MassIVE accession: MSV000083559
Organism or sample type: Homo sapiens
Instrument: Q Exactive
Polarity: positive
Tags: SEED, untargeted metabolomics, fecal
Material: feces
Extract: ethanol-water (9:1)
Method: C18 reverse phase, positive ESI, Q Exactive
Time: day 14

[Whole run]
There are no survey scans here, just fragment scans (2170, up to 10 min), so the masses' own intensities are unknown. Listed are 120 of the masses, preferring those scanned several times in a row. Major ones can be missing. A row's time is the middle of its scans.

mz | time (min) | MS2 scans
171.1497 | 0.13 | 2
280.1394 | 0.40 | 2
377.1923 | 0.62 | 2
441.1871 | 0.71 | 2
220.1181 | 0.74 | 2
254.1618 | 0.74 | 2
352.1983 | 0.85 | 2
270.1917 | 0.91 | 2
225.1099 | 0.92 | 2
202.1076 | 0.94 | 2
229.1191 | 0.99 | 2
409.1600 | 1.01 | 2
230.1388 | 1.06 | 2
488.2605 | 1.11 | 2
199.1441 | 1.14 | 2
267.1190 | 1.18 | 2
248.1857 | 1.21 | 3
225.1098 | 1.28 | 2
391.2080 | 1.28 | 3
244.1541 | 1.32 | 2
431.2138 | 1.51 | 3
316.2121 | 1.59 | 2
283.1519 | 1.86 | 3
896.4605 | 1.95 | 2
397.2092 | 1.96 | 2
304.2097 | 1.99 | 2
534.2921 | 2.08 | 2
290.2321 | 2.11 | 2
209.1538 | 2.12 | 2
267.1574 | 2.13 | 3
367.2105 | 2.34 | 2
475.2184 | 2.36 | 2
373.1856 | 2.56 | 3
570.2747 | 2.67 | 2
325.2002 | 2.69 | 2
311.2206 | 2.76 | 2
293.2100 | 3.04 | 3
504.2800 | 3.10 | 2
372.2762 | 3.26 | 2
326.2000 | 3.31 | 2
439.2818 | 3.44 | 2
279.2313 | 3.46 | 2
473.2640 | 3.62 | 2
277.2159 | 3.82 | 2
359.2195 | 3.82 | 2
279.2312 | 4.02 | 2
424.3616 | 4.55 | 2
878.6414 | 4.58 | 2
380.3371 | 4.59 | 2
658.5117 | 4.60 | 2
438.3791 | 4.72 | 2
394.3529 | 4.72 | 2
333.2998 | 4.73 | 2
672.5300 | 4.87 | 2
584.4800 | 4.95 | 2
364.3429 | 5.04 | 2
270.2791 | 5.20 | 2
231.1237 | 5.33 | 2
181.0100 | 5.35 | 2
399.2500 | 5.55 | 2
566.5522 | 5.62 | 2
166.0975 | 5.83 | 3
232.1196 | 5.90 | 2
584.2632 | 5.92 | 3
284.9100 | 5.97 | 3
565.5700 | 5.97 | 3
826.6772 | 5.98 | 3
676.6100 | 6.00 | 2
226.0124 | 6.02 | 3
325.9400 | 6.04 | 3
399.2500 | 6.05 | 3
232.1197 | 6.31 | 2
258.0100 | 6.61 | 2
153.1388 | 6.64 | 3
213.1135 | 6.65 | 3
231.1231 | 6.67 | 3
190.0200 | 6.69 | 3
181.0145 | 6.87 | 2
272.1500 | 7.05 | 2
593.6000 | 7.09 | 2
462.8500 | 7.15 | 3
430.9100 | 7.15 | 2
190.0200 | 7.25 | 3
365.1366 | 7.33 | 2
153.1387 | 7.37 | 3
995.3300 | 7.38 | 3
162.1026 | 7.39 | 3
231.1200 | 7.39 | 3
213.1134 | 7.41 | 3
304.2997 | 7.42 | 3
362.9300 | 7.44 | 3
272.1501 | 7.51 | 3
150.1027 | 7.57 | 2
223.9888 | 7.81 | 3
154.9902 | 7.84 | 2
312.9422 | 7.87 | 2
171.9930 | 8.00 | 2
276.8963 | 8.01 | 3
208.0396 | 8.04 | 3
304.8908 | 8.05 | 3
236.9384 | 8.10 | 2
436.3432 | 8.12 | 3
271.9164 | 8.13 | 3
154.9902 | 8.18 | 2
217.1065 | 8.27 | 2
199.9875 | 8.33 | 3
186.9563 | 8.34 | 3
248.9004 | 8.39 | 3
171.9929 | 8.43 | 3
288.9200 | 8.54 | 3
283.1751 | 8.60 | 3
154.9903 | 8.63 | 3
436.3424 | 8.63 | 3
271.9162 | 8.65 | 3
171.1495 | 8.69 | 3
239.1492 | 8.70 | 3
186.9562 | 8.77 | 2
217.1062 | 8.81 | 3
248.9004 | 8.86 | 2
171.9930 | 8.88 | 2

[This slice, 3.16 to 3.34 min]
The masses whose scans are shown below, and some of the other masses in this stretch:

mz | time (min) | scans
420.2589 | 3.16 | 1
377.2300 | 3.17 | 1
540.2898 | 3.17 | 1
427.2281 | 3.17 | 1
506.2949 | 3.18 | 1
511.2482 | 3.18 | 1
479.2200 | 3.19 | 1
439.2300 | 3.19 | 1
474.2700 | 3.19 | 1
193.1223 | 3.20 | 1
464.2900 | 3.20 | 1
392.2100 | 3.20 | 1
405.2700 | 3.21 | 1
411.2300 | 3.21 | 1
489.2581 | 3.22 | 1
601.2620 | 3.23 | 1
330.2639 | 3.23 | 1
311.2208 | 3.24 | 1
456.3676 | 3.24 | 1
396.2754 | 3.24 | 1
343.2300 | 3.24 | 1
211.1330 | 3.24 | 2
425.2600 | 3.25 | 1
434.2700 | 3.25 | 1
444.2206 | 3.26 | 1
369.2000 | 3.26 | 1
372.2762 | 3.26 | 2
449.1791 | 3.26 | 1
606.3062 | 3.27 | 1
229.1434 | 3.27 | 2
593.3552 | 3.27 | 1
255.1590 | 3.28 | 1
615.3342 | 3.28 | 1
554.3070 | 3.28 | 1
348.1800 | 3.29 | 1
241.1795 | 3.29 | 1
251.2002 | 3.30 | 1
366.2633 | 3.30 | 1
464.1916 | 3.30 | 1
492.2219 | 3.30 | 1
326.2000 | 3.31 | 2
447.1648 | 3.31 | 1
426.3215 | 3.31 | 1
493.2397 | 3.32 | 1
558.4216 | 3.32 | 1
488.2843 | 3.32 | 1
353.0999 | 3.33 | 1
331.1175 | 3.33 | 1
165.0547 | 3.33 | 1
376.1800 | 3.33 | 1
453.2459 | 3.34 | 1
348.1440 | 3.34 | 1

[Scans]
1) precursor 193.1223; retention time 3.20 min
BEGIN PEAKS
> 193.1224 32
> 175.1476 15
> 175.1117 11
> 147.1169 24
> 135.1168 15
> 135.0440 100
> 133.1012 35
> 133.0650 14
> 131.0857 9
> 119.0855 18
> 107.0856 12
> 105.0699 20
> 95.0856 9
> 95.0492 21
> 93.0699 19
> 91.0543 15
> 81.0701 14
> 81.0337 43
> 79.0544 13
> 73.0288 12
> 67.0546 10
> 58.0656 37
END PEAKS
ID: Ion C12H17O2+, likely [M+H]+ of C12H16O2; structure open. Estimated probability 0.89.
Assigned peaks:
- 67.0546 = C5H7+
- 73.0288 = C3H5O2+
- 79.0544 = C6H7+
- 81.0337 = C5H5O+
- 81.0701 = C6H9+
- 91.0543 = C7H7+
- 93.0699 = C7H9+
- 95.0492 = C6H7O+
- 95.0856 = C7H11+
- 105.0699 = C8H9+
- 107.0856 = C8H11+
- 119.0855 = C9H11+
- 131.0857 = C10H11+
- 133.0650 = C9H9O+
- 133.1012 = C10H13+
- 135.0440 = C8H7O2+
- 135.1168 = C10H15+
- 147.1169 = C11H15+
- 175.1117 = C12H15O+
- 193.1224 = precursor

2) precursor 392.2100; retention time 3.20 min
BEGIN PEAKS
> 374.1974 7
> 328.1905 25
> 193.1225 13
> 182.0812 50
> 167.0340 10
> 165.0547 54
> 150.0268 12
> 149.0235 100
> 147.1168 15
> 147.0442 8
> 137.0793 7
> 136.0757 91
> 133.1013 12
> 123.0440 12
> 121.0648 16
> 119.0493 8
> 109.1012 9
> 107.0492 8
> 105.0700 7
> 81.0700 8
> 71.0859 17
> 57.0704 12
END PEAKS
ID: Formula candidates: C20H31N3O3P+, score 0.63. The first would be C20H30N3O3P as [M+H]+. If C20H31N3O3P+: assigned ions: 147.1168 C11H15+, 133.1013 C10H13+, 109.1012 C8H13+, 105.0700 C8H9+, 81.0700 C6H9+, 71.0859 C5H11+, 57.0704 C4H9+.

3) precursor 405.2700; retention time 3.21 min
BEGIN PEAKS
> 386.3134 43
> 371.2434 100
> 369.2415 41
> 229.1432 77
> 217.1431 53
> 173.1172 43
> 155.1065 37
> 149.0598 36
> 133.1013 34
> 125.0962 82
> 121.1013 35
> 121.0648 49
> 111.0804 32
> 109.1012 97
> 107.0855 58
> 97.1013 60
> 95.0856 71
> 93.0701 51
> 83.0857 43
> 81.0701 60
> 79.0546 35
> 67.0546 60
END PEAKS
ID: Fragments with one fitting formula: 133.1013 C10H13+, 121.1013 C9H13+, 109.1012 C8H13+, 107.0855 C8H11+, 97.1013 C7H13+, 95.0856 C7H11+, 93.0701 C7H9+, 83.0857 C6H11+, 81.0701 C6H9+, 79.0546 C6H7+, 67.0546 C5H7+. Formula candidates: C18H37N4O6+, score 0.08.

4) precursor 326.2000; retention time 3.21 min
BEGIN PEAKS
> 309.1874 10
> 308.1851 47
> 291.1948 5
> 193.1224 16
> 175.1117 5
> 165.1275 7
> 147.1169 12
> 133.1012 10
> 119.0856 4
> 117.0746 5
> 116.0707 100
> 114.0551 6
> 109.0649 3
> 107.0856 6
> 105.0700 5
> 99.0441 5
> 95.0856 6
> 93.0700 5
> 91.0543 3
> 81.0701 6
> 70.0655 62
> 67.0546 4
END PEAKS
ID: Fragments with one fitting formula: 147.1169 C11H15+, 133.1012 C10H13+, 116.0707 C5H10NO2+, 114.0551 C5H8NO2+, 107.0856 C8H11+, 95.0856 C7H11+, 81.0701 C6H9+, 70.0655 C4H8N+. Often a marker: 70.0655 (proline immonium); isomers are possible.

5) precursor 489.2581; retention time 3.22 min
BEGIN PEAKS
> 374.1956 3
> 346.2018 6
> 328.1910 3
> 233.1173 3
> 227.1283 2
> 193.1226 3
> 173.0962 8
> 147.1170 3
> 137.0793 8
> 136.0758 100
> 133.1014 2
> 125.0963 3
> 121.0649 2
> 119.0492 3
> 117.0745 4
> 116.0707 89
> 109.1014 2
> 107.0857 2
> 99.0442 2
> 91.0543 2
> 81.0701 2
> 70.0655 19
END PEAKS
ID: Fragments with one fitting formula: 116.0707 C5H10NO2+, 70.0655 C4H8N+. Often a marker: 70.0655 (proline immonium); isomers are possible.

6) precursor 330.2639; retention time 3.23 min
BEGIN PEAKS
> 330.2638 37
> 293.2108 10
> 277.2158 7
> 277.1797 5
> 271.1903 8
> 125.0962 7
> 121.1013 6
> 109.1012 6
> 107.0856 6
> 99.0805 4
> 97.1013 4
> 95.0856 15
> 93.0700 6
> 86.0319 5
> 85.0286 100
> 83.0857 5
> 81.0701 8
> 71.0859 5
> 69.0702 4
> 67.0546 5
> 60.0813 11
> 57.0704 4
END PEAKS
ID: Lipid: CAR 11:0 (C18H35NO4, [M+H]+).
Assigned peaks:
- 57.0704 = C4H9+
- 60.0813 = C3H10N+
- 67.0546 = C5H7+
- 69.0702 = C5H9+
- 71.0859 = C5H11+
- 81.0701 = C6H9+
- 83.0857 = C6H11+
- 85.0286 = C4H5O2+
- 93.0700 = C7H9+
- 95.0856 = C7H11+
- 97.1013 = C7H13+
- 99.0805 = C6H11O+
- 107.0856 = C8H11+
- 109.1012 = C8H13+
- 121.1013 = C9H13+
- 125.0962 = C8H13O+
- 271.1903 = C15H27O4+
- 277.2158 = C18H29O2+
- 330.2638 = precursor

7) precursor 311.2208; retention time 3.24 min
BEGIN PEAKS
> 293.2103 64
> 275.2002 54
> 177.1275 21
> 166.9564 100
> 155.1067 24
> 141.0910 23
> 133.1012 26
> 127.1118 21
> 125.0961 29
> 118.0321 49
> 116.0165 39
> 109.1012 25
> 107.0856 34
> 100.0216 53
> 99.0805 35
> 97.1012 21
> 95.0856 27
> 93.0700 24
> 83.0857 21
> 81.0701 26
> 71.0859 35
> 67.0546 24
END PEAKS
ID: Ion formula probably C18H31O4+. Estimated probability 0.59.
Assigned peaks:
- 67.0546 = C5H7+
- 71.0859 = C5H11+
- 81.0701 = C6H9+
- 83.0857 = C6H11+
- 93.0700 = C7H9+
- 95.0856 = C7H11+
- 97.1012 = C7H13+
- 99.0805 = C6H11O+
- 107.0856 = C8H11+
- 109.1012 = C8H13+
- 125.0961 = C8H13O+
- 127.1118 = C8H15O+
- 133.1012 = C10H13+
- 141.0910 = C8H13O2+
- 155.1067 = C9H15O2+
- 177.1275 = C12H17O+
- 275.2002 = C18H27O2+
- 293.2103 = C18H29O3+

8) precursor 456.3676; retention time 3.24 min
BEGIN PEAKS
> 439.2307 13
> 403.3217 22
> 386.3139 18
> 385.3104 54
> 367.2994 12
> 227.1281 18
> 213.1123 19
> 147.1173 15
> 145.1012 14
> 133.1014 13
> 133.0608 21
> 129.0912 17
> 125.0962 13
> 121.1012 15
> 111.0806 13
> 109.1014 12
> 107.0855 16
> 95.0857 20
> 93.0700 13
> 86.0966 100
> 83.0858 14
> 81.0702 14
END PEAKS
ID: Ion formula probably C26H50NO5+. This scan alone may not settle the call. Estimated probability 0.88.
Assigned peaks:
- 81.0702 = C6H9+
- 83.0858 = C6H11+
- 93.0700 = C7H9+
- 95.0857 = C7H11+
- 107.0855 = C8H11+
- 109.1014 = C8H13+
- 111.0806 = C7H11O+
- 121.1012 = C9H13+
- 125.0962 = C8H13O+
- 129.0912 = C7H13O2+
- 133.1014 = C10H13+
- 145.1012 = C11H13+
- 147.1173 = C11H15+
- 213.1123 = C11H17O4+
- 227.1281 = C12H19O4+
- 367.2994 = C26H39O+
- 385.3104 = C26H41O2+
- 403.3217 = C26H43O3+

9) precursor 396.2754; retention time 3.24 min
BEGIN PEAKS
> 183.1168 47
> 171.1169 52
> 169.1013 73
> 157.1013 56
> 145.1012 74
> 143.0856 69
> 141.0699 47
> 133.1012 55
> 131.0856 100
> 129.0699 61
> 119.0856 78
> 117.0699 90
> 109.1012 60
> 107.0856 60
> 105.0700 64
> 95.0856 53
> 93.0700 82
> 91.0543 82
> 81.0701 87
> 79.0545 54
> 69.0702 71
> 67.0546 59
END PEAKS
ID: The ion is C22H38NO5+. Estimated probability 1.00.
Assigned peaks:
- 67.0546 = C5H7+
- 69.0702 = C5H9+
- 79.0545 = C6H7+
- 81.0701 = C6H9+
- 91.0543 = C7H7+
- 93.0700 = C7H9+
- 95.0856 = C7H11+
- 105.0700 = C8H9+
- 107.0856 = C8H11+
- 109.1012 = C8H13+
- 117.0699 = C9H9+
- 119.0856 = C9H11+
- 129.0699 = C10H9+
- 131.0856 = C10H11+
- 133.1012 = C10H13+
- 141.0699 = C11H9+
- 143.0856 = C11H11+
- 145.1012 = C11H13+
- 157.1013 = C12H13+
- 169.1013 = C13H13+
- 171.1169 = C13H15+
- 183.1168 = C14H15+

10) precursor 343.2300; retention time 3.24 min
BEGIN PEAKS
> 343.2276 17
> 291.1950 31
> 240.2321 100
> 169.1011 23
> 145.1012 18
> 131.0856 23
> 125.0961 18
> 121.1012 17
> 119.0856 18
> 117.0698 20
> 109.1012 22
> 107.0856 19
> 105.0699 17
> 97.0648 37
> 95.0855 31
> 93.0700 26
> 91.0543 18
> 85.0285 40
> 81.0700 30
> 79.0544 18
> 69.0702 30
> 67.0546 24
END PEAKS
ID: Fragments with one fitting formula: 131.0856 C10H11+, 121.1012 C9H13+, 119.0856 C9H11+, 117.0698 C9H9+, 109.1012 C8H13+, 107.0856 C8H11+, 105.0699 C8H9+, 95.0855 C7H11+, 93.0700 C7H9+, 91.0543 C7H7+, 85.0285 C4H5O2+, 81.0700 C6H9+, 79.0544 C6H7+, 69.0702 C5H9+, 67.0546 C5H7+. Often a marker: 91.0543 (benzyl or tropylium); isomers are possible.

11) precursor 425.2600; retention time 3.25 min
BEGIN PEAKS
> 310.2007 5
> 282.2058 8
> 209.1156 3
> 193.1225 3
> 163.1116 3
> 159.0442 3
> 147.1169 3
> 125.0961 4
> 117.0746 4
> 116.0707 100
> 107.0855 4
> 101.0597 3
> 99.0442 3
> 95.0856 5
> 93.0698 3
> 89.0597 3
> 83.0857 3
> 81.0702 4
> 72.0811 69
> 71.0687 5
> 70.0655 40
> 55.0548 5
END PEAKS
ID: Fragments with one fitting formula: 116.0707 C5H10NO2+, 72.0811 C4H10N+, 70.0655 C4H8N+. Often a marker: 70.0655 (proline immonium); isomers are possible.

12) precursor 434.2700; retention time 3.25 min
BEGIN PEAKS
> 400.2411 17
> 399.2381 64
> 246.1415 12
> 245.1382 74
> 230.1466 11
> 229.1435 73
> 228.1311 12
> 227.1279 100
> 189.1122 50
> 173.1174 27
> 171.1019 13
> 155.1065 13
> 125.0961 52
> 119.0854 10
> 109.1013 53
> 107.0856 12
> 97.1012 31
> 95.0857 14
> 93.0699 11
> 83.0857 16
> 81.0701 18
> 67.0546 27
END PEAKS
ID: Fragments with one fitting formula: 119.0854 C9H11+, 109.1013 C8H13+, 107.0856 C8H11+, 97.1012 C7H13+, 95.0857 C7H11+, 93.0699 C7H9+, 83.0857 C6H11+, 81.0701 C6H9+, 67.0546 C5H7+.

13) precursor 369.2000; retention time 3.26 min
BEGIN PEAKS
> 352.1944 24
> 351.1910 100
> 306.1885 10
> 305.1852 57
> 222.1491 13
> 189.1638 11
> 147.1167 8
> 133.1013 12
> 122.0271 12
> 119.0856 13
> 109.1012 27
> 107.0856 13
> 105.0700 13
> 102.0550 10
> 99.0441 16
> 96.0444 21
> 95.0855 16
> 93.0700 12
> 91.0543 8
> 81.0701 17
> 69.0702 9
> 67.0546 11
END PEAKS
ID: Precursor loses H2O to 351.1910, CH2O2 + H2O to 305.1852. Formula candidates: C18H29N2O6+, score 0.61; C16H30N2NaO6+, score 0.12. The first would be C18H28N2O6 as [M+H]+. If C18H29N2O6+: fragment formulas: 351.1910 C18H27N2O5+, 305.1852 C17H25N2O3+, 222.1491 C13H20NO2+, 189.1638 C14H21+, 147.1167 C11H15+, 133.1013 C10H13+, 119.0856 C9H11+, 109.1012 C8H13+, 107.0856 C8H11+, 105.0700 C8H9+, 102.0550 C4H8NO2+, 99.0441 C5H7O2+, 96.0444 C5H6NO+, 95.0855 C7H11+, 93.0700 C7H9+, 91.0543 C7H7+, 81.0701 C6H9+, 69.0702 C5H9+, 67.0546 C5H7+.

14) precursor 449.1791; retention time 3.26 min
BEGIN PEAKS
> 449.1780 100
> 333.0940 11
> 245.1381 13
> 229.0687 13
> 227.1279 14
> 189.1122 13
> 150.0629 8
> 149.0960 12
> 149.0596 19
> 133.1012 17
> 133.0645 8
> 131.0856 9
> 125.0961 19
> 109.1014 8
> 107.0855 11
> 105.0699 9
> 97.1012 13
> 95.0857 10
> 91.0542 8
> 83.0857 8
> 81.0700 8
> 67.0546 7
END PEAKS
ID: Ion formula probably C21H30NaO9+. Estimated probability 0.56.
Assigned peaks:
- 67.0546 = C5H7+
- 81.0700 = C6H9+
- 83.0857 = C6H11+
- 91.0542 = C7H7+
- 95.0857 = C7H11+
- 97.1012 = C7H13+
- 105.0699 = C8H9+
- 107.0855 = C8H11+
- 109.1014 = C8H13+
- 125.0961 = C8H13O+
- 131.0856 = C10H11+
- 133.0645 = C9H9O+
- 133.1012 = C10H13+
- 149.0596 = C9H9O2+
- 149.0960 = C10H13O+
- 189.1122 = C9H17O4+
- 227.1279 = C12H19O4+
- 229.0687 = C8H14NaO6+
- 245.1381 = C12H21O5+
- 333.0940 = C15H18NaO7+
- 449.1780 = precursor

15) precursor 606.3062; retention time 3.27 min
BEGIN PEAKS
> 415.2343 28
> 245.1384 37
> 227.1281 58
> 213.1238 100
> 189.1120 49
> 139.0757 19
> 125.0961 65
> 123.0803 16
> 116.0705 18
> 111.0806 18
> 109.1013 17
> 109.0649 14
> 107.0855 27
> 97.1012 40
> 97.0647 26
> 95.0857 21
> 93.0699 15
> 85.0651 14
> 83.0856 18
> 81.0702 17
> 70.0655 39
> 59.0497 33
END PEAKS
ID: Fragments with one fitting formula: 116.0705 C5H10NO2+, 109.1013 C8H13+, 107.0855 C8H11+, 97.1012 C7H13+, 95.0857 C7H11+, 93.0699 C7H9+, 85.0651 C5H9O+, 83.0856 C6H11+, 81.0702 C6H9+, 70.0655 C4H8N+, 59.0497 C3H7O+. Often a marker: 70.0655 (proline immonium); isomers are possible.

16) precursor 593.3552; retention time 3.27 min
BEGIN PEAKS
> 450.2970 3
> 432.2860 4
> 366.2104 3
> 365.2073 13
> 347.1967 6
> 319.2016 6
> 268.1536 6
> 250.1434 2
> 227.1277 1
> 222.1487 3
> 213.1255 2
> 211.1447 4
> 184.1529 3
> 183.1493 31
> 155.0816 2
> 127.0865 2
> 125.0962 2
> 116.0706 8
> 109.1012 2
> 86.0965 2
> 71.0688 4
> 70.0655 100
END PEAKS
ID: Ion C30H49N4O8+, likely [M+H]+ of C30H48N4O8; structure open. Estimated probability 0.85.
Assigned peaks:
- 70.0655 = C4H8N+
- 116.0706 = C5H10NO2+
- 183.1493 = C10H19N2O+
- 211.1447 = C11H19N2O2+
- 268.1536 = C14H22NO4+
- 319.2016 = C18H27N2O3+
- 347.1967 = C19H27N2O4+
- 365.2073 = C19H29N2O5+
- 432.2860 = C24H38N3O4+

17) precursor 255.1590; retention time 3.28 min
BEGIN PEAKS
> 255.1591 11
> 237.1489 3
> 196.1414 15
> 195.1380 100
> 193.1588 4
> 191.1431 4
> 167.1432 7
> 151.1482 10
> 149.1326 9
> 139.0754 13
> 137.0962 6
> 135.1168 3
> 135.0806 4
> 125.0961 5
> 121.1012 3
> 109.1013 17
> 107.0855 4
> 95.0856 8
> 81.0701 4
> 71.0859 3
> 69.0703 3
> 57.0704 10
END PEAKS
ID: Ion C14H23O4+, likely [M+H]+ of C14H22O4; structure open. Estimated probability 0.89.
Assigned peaks:
- 57.0704 = C4H9+
- 95.0856 = C7H11+
- 109.1013 = C8H13+
- 125.0961 = C8H13O+
- 135.0806 = C9H11O+
- 137.0962 = C9H13O+
- 139.0754 = C8H11O2+
- 149.1326 = C11H17+
- 151.1482 = C11H19+
- 167.1432 = C11H19O+
- 195.1380 = C12H19O2+
- 255.1591 = precursor

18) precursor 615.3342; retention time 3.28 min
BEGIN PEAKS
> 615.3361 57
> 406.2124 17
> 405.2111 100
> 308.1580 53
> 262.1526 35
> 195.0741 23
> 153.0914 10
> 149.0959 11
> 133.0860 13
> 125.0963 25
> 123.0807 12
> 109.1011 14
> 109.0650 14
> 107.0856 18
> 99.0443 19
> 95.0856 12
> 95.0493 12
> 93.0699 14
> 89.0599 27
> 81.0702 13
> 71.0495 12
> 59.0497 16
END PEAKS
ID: Elutes with scan 16, and the two masses fit one molecule, C30H48N4O8, as [M+H]+ there and [M+Na]+ here. The ion is then C30H48N4NaO8+.
Assigned peaks:
- 59.0497 = C3H7O+
- 71.0495 = C4H7O+
- 81.0702 = C6H9+
- 93.0699 = C7H9+
- 95.0493 = C6H7O+
- 95.0856 = C7H11+
- 99.0443 = C5H7O2+
- 107.0856 = C8H11+
- 109.0650 = C7H9O+
- 109.1011 = C8H13+
- 123.0807 = C8H11O+
- 125.0963 = C8H13O+
- 149.0959 = C10H13O+
- 153.0914 = C9H13O2+
- 195.0741 = C7H12N2NaO3+
- 262.1526 = C12H21N3NaO2+
- 308.1580 = C13H23N3NaO4+
- 615.3361 = precursor

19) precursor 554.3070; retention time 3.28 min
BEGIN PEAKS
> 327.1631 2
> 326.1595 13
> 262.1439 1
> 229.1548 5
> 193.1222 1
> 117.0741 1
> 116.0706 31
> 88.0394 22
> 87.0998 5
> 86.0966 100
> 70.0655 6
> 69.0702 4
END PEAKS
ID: Fragments with one fitting formula: 116.0706 C5H10NO2+, 88.0394 C3H6NO2+, 86.0966 C5H12N+, 70.0655 C4H8N+. Often a marker: 86.0966 (leucine or isoleucine immonium); isomers are possible. Formula candidates: C27H44N3O9+, score 0.13.

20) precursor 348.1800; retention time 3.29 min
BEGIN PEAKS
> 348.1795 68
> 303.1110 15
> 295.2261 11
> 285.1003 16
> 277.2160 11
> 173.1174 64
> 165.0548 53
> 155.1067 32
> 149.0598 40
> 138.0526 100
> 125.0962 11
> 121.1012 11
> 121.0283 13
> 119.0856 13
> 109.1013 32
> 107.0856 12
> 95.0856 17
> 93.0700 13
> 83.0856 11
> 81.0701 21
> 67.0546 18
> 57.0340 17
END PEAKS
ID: Ion formula probably C19H26NO5+. Estimated probability 0.61.
Assigned peaks:
- 57.0340 = C3H5O+
- 67.0546 = C5H7+
- 81.0701 = C6H9+
- 83.0856 = C6H11+
- 93.0700 = C7H9+
- 95.0856 = C7H11+
- 107.0856 = C8H11+
- 109.1013 = C8H13+
- 119.0856 = C9H11+
- 121.0283 = C7H5O2+
- 121.1012 = C9H13+
- 125.0962 = C8H13O+
- 149.0598 = C9H9O2+
- 155.1067 = C9H15O2+
- 165.0548 = C9H9O3+
- 173.1174 = C9H17O3+
- 348.1795 = precursor

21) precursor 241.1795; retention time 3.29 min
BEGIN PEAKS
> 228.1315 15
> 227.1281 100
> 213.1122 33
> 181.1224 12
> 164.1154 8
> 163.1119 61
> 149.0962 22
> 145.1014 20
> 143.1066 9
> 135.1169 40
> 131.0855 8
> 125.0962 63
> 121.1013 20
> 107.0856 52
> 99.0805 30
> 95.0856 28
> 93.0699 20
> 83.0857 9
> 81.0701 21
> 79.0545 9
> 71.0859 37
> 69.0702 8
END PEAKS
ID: The ion is C14H25O3+. Estimated probability 0.98.
Assigned peaks:
- 69.0702 = C5H9+
- 71.0859 = C5H11+
- 79.0545 = C6H7+
- 81.0701 = C6H9+
- 83.0857 = C6H11+
- 93.0699 = C7H9+
- 95.0856 = C7H11+
- 99.0805 = C6H11O+
- 107.0856 = C8H11+
- 121.1013 = C9H13+
- 125.0962 = C8H13O+
- 131.0855 = C10H11+
- 135.1169 = C10H15+
- 143.1066 = C8H15O2+
- 145.1014 = C11H13+
- 163.1119 = C11H15O+
- 181.1224 = C11H17O2+

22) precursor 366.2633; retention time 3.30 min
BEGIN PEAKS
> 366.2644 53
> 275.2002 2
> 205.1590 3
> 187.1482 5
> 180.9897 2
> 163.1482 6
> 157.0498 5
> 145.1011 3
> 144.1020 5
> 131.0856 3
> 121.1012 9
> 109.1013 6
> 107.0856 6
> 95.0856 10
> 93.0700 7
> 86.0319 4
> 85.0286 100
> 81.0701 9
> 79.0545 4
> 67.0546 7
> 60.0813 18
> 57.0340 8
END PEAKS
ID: A weak lead: CAR 14:3, C21H35NO4, [M+H]+. Estimated probability 0.68.
Assigned peaks:
- 57.0340 = C3H5O+
- 60.0813 = C3H10N+
- 67.0546 = C5H7+
- 81.0701 = C6H9+
- 85.0286 = C4H5O2+
- 93.0700 = C7H9+
- 95.0856 = C7H11+
- 107.0856 = C8H11+
- 109.1013 = C8H13+
- 121.1012 = C9H13+
- 144.1020 = C7H14NO2+
- 157.0498 = C7H9O4+
- 163.1482 = C12H19+
- 187.1482 = C14H19+
- 366.2644 = precursor

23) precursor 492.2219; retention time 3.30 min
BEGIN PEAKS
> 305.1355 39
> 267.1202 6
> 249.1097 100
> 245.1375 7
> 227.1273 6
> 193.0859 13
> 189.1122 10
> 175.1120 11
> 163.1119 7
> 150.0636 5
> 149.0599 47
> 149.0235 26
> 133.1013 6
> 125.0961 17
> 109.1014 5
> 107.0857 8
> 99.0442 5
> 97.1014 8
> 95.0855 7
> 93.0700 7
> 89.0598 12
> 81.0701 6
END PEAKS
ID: Ion formula probably C25H34NO9+. This scan alone may not settle the call.

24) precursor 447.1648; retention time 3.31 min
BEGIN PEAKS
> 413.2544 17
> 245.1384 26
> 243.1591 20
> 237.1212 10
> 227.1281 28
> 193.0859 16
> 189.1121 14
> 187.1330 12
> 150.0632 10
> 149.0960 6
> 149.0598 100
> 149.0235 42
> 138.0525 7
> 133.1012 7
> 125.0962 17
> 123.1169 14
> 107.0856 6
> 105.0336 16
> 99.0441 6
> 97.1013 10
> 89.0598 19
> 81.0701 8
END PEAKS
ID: Ion formula probably C23H27O9+. Estimated probability 0.60.
Assigned peaks:
- 81.0701 = C6H9+
- 89.0598 = C4H9O2+
- 97.1013 = C7H13+
- 99.0441 = C5H7O2+
- 105.0336 = C7H5O+
- 107.0856 = C8H11+
- 123.1169 = C9H15+
- 125.0962 = C8H13O+
- 133.1012 = C10H13+
- 149.0235 = C8H5O3+
- 149.0598 = C9H9O2+
- 149.0960 = C10H13O+
- 187.1330 = C10H19O3+
- 189.1121 = C9H17O4+
- 193.0859 = C11H13O3+
- 227.1281 = C12H19O4+
- 245.1384 = C12H21O5+

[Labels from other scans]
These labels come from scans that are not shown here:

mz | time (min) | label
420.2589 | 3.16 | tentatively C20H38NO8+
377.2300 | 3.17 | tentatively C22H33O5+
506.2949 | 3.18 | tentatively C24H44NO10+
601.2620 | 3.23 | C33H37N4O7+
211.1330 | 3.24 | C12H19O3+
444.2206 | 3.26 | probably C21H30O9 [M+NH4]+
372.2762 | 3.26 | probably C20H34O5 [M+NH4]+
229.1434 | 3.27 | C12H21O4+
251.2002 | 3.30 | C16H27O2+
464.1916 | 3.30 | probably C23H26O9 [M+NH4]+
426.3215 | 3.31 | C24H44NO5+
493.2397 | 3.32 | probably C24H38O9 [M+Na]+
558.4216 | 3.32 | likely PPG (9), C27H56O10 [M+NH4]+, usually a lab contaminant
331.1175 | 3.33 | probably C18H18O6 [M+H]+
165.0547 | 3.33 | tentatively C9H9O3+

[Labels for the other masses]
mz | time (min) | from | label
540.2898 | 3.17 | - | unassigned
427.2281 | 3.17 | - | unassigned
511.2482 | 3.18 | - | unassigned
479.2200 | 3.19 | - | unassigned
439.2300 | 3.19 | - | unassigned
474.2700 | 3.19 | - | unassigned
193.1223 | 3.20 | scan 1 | probably C12H16O2 [M+H]+
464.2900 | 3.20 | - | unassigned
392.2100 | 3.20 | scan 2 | unassigned
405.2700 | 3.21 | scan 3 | unassigned
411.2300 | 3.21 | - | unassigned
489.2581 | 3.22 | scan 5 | unassigned
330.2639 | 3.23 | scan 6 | CAR 11:0, C18H35NO4 [M+H]+
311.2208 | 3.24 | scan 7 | tentatively C18H31O4+
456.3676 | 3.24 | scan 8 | tentatively C26H50NO5+
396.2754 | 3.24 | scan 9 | C22H38NO5+
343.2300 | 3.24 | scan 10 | unassigned
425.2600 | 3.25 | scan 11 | unassigned
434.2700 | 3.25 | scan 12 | unassigned
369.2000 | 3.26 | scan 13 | unassigned
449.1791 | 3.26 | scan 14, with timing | probably [M+Na]+ of the molecule that gives 444.2206 (C21H30O9)
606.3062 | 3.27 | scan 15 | unassigned
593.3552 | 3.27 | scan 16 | probably C30H48N4O8 [M+H]+
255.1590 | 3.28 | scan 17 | probably C14H22O4 [M+H]+
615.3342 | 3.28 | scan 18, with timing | probably [M+Na]+ of the molecule that gives 593.3552 (C30H48N4O8)
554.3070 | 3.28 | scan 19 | unassigned
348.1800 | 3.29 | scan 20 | tentatively C19H26NO5+
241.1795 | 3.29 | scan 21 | C14H25O3+
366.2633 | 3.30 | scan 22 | tentatively CAR 14:3, C21H35NO4 [M+H]+
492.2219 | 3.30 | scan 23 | tentatively C25H34NO9+
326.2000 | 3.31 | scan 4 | unassigned
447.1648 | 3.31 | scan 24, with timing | probably [M+H]+ of the molecule that gives 464.1916 (C23H26O9)
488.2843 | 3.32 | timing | probably [M+NH4]+ of the molecule that gives 493.2397 (C24H38O9)
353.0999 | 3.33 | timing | probably [M+Na]+ of the molecule that gives 331.1175 (C18H18O6)
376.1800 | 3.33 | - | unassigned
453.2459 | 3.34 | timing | probably [M+H-H2O]+ of the molecule that gives 493.2397 (C24H38O9)
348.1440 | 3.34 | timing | probably [M+NH4]+ of the molecule that gives 331.1175 (C18H18O6)

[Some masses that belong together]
- At 3.26 min, 2 masses probably come from one molecule, C21H30O9: 444.2206 [M+NH4]+ and 449.1791 [M+Na]+.
- At 3.27 min, 2 masses probably come from one molecule, C30H48N4O8: 593.3552 [M+H]+ and 615.3342 [M+Na]+.
- At 3.30 min, 2 masses probably come from one molecule, C23H26O9: 464.1916 [M+NH4]+ and 447.1648 [M+H]+.
- At 3.32 min, 3 masses probably come from one molecule, C24H38O9: 493.2397 [M+Na]+, 488.2843 [M+NH4]+ and 453.2459 [M+H-H2O]+.
- At 3.33 min, 3 masses probably come from one molecule, C18H18O6: 331.1175 [M+H]+, 353.0999 [M+Na]+ and 348.1440 [M+NH4]+.